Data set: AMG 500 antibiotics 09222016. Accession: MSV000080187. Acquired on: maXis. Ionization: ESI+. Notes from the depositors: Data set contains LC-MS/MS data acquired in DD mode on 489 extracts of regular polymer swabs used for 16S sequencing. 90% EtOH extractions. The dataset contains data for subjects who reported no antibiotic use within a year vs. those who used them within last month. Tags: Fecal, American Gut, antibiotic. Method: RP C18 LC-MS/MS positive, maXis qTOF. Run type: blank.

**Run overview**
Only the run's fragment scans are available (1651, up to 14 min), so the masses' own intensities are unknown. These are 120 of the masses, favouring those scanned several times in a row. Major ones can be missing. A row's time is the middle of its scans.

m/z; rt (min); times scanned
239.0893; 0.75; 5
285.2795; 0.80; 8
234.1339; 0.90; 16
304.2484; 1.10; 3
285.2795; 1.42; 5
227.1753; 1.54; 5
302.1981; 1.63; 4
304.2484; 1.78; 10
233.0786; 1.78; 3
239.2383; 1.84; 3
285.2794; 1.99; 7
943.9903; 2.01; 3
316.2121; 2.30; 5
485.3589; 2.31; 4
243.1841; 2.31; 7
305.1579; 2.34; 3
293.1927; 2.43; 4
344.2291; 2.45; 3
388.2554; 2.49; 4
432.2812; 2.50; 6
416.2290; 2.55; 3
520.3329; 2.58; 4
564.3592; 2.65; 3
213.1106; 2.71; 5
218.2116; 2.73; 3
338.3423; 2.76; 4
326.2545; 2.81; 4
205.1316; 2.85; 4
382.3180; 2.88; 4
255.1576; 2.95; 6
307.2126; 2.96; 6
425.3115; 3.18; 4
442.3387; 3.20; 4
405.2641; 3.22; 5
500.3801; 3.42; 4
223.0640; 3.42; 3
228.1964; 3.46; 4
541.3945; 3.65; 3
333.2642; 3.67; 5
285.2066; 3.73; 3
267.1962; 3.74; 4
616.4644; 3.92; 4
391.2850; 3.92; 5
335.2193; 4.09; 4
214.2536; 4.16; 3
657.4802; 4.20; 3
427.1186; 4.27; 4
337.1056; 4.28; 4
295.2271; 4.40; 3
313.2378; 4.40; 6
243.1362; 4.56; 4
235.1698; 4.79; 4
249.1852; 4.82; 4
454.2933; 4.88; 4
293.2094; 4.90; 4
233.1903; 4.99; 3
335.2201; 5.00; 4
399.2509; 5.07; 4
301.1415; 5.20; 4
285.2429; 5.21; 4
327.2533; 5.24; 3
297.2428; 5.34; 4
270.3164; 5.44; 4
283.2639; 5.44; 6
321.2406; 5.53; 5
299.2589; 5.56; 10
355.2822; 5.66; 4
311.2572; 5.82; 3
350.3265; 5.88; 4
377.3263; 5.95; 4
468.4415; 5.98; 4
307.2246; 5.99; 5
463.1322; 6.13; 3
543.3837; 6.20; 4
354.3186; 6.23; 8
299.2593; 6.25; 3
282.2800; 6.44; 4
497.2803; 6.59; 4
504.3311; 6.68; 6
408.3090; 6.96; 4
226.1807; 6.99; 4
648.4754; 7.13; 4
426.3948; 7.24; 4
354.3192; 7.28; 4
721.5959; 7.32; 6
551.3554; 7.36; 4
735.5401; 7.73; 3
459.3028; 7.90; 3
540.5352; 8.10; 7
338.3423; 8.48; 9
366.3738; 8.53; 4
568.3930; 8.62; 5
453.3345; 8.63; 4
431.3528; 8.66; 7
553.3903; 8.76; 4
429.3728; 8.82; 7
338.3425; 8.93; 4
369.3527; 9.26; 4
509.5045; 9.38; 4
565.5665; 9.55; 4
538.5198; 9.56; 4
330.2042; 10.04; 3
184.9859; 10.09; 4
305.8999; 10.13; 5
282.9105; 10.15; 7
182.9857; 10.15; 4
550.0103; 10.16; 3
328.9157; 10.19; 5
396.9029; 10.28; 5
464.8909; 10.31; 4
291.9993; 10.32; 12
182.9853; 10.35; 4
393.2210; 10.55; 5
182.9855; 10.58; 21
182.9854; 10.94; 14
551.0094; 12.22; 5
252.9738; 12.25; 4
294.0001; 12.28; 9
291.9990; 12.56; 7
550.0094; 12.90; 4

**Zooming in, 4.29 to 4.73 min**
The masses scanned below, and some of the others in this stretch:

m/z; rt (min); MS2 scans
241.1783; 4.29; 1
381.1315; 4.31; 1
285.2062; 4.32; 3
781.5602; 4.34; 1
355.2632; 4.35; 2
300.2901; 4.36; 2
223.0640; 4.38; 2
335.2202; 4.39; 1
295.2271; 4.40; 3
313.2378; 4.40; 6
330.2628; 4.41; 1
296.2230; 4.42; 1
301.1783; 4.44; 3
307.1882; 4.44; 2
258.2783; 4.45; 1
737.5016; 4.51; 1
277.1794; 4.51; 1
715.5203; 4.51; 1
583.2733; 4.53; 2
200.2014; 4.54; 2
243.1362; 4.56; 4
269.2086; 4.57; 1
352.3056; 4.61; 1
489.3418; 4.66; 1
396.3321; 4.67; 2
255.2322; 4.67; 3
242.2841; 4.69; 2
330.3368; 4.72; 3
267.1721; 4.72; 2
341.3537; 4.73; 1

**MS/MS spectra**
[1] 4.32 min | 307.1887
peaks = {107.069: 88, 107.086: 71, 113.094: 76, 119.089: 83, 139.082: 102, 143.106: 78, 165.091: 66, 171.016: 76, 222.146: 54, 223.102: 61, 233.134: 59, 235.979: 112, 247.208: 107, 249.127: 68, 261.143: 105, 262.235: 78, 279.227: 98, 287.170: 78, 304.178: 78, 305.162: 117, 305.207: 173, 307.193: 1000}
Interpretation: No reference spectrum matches. No confident formula. Small ions: 107.086 C8H11+, 107.069 C4H11O3+.

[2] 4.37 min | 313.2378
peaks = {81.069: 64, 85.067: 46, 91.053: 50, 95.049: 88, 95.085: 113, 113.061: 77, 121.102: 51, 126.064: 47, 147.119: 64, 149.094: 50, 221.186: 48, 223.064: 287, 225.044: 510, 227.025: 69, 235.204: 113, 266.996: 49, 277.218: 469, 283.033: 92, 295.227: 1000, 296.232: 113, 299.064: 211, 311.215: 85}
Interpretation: Likely formula C18H32O4 ([M+H]+, ion C18H33O4+).
Assigned peaks:
- 295.227: C18H31O3+ loss of H2O
- 277.218: C18H29O2+ loss of 2 H2O
- 235.204: C16H27O+ loss of C2H6O3
- 121.102: C9H13+
- 95.085: C7H11+
- 95.049: C6H7O+

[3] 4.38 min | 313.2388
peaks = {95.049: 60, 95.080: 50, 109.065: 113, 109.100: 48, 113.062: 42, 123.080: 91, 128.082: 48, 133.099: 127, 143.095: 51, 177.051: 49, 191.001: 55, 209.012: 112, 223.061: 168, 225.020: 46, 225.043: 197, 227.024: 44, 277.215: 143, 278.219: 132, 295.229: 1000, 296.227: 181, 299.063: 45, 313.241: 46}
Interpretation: Composition C18H33O4+; not identified further. This scan alone may not settle the call.

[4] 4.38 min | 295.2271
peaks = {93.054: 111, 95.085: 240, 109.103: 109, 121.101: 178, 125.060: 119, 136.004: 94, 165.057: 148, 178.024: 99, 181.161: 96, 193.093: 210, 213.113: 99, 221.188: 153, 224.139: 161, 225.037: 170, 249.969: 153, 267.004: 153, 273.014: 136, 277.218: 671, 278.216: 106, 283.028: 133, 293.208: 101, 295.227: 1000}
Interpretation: Composition C18H31O3+; not identified further.

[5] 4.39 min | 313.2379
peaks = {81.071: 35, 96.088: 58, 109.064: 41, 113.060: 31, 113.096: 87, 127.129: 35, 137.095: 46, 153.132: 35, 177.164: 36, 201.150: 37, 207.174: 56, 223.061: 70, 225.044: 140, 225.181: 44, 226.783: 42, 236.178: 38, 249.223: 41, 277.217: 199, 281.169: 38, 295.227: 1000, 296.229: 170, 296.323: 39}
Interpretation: Likely formula C18H32O4 ([M+H]+, ion C18H33O4+).
Assigned peaks:
- 295.227: C18H31O3+ loss of H2O
- 277.217: C18H29O2+ loss of 2 H2O
- 207.174: C14H23O+
- 137.095: C9H13O+
- 113.096: C7H13O+
- 109.064: C7H9O+

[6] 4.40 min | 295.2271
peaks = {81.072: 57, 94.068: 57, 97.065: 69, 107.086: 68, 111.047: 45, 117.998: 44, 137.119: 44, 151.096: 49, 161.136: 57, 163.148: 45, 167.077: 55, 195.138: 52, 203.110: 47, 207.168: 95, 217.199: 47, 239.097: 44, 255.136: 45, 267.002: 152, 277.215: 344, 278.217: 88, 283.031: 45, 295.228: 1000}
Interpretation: Composition C18H31O3+; not identified further.

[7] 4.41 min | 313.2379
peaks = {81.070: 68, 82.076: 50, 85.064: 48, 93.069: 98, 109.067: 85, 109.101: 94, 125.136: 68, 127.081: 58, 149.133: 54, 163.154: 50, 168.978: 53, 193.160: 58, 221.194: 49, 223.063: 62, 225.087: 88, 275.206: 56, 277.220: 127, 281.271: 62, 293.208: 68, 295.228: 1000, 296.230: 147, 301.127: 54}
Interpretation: Likely formula C18H32O4 ([M+H]+, ion C18H33O4+).
Assigned peaks:
- 295.228: C18H31O3+ loss of H2O
- 193.160: C13H21O+
- 149.133: C11H17+
- 109.101: C8H13+
- 93.069: C7H9+
- 85.064: C5H9O+
- 81.070: C6H9+

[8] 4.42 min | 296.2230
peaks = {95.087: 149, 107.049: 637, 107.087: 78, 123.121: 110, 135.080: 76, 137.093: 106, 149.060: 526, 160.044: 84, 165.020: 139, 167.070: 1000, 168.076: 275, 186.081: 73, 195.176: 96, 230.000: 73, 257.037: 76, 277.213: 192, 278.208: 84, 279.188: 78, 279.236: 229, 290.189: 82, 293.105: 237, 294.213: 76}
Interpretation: Composition C17H30NO3+; not identified further.
Assigned peaks:
- 167.070: C9H11O3+
- 149.060: C9H9O2+
- 135.080: C9H11O+
- 107.049: C7H7O+
- 95.087: C7H11+

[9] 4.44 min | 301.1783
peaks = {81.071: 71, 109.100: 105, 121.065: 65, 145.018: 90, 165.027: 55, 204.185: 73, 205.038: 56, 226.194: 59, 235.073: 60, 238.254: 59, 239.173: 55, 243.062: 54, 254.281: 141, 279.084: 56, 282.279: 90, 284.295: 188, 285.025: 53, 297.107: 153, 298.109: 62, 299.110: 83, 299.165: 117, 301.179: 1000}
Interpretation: Tentative composition C17H26NaO3+. Another ion of the same compound would help confirm this.

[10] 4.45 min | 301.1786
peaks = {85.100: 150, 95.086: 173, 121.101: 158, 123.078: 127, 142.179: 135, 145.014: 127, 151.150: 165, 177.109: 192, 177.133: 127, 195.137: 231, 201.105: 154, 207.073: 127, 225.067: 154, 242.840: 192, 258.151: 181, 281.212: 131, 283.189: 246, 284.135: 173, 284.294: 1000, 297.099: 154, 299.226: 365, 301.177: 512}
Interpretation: Tentative composition C17H26NaO3+. Another ion of the same compound would help confirm this. Much of the strong signal is not assigned to this ion.

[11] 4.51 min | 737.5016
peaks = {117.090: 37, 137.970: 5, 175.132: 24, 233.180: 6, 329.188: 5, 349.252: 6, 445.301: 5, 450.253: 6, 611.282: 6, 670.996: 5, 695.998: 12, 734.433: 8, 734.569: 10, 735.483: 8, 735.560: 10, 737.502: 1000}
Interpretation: [M+Na]+ of C36H74O13, probably PPG (12), CC(O)COC(C)COC(C)COC(C)COC(C)COC(C)COC(C)COC(C)COC(C)COC(C)COC(C)COC(C)CO.

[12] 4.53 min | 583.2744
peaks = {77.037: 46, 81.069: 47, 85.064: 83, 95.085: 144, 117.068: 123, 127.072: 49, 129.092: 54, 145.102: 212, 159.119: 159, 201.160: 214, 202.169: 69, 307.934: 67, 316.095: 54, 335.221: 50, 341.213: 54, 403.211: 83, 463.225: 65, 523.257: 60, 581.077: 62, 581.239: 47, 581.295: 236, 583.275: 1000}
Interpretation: Tentative composition C27H44NaO12+. This scan alone may not settle the call.

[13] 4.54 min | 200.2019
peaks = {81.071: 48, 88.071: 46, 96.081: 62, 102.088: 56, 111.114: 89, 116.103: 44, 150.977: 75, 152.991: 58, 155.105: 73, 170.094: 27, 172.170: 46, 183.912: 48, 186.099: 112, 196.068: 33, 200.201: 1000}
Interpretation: Composition C12H26NO+; not identified further. This scan alone may not settle the call.

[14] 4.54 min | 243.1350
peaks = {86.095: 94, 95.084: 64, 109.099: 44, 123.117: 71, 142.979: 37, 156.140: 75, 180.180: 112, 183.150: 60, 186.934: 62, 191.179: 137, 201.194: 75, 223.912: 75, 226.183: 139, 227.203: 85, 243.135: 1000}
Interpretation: Tentative composition C11H19N2O4+. This spectrum alone may not be enough to confirm it.

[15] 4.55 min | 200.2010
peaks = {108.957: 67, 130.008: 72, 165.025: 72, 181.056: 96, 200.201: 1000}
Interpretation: Composition C12H26NO+; not identified further.

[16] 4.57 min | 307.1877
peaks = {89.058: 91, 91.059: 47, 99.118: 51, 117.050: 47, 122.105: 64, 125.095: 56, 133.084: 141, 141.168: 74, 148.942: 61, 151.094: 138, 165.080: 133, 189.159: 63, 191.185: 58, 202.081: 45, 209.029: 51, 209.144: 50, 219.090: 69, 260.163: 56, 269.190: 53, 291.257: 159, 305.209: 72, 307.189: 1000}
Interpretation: Composition C16H28NaO4+; not identified further. Another ion of the same compound would help confirm this.

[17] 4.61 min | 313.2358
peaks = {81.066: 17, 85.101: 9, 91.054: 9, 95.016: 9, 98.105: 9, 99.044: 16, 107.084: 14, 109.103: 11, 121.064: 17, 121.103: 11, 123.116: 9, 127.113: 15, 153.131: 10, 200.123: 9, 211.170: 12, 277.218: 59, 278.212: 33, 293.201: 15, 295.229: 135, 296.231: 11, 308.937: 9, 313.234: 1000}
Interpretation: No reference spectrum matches. No confident formula. Small ions: 91.054 C7H7+, 85.101 C6H13+.

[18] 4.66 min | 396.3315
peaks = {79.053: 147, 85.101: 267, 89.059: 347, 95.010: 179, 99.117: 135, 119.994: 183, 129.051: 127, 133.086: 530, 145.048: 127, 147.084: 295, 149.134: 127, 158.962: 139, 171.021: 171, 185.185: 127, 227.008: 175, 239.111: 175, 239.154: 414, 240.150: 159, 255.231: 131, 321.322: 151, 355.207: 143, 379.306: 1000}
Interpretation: Tentative composition C20H46NO6+. This spectrum alone may not be enough to confirm it.

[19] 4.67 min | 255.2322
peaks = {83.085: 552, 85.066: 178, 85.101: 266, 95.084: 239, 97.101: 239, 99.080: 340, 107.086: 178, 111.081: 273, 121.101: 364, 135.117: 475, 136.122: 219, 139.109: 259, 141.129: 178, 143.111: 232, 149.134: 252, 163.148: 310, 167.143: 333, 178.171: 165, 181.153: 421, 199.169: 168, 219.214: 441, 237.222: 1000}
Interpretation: Composition C16H31O2+; not identified further.

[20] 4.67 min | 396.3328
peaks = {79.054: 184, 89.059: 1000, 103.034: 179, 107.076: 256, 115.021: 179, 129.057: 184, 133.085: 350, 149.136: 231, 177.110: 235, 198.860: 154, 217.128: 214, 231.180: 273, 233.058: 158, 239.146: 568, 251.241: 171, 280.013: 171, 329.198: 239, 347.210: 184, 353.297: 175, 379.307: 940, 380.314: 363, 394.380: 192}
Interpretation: Tentative composition C20H46NO6+.

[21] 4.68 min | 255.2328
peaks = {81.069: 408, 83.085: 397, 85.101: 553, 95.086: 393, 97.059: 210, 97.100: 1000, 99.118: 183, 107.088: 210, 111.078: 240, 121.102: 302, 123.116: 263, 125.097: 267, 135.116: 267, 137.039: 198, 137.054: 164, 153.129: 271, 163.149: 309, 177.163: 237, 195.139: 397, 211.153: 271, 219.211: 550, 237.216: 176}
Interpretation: Likely formula C16H30O2 ([M+H]+, ion C16H31O2+).

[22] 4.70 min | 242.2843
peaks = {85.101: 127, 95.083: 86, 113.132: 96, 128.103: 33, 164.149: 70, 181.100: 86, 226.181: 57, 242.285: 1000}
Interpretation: Composition C16H36N+; not identified further.

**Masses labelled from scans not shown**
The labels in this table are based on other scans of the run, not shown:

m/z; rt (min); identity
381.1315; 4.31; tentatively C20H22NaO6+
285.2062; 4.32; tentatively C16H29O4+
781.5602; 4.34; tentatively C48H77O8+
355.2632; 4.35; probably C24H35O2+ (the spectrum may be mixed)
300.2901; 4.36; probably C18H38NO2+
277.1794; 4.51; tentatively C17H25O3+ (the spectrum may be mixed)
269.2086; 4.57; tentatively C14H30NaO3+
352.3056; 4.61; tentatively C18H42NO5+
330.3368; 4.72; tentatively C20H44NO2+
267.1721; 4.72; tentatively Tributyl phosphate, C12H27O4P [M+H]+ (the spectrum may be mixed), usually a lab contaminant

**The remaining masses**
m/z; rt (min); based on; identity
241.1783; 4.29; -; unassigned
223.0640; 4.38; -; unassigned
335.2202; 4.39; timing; probably [M+Na]+ of the molecule that gives 313.2378 (C18H32O4)
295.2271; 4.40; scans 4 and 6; probably C18H31O3+
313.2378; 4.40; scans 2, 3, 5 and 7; probably C18H32O4 [M+H]+
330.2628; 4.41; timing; probably [M+NH4]+ of the molecule that gives 313.2378 (C18H32O4)
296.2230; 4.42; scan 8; C17H30NO3+
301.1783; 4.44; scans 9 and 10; tentatively C17H26NaO3+
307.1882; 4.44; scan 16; probably C16H28NaO4+
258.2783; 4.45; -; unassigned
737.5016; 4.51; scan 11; likely PPG (12), C36H74O13 [M+Na]+, usually a lab contaminant
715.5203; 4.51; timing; probably [M+H]+ of the molecule that gives 737.5016 (likely PPG (12)), usually a lab contaminant
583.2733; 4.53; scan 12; tentatively C27H44NaO12+
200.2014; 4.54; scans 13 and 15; probably C12H26NO+
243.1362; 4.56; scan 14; tentatively C11H19N2O4+
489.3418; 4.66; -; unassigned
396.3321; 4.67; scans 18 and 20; tentatively C20H46NO6+
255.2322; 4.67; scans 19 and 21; probably C16H30O2 [M+H]+
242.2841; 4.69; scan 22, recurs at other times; probably C16H36N+ (perhaps background, or a peak's tail)
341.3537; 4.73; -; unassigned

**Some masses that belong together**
- At 4.40 min, 3 masses probably come from one molecule, C18H32O4: 313.2378 [M+H]+, 335.2202 [M+Na]+ and 330.2628 [M+NH4]+.
- At 4.51 min, 2 masses probably come from one molecule, likely PPG (12) (C36H74O13), usually a lab contaminant: 737.5016 [M+Na]+ and 715.5203 [M+H]+.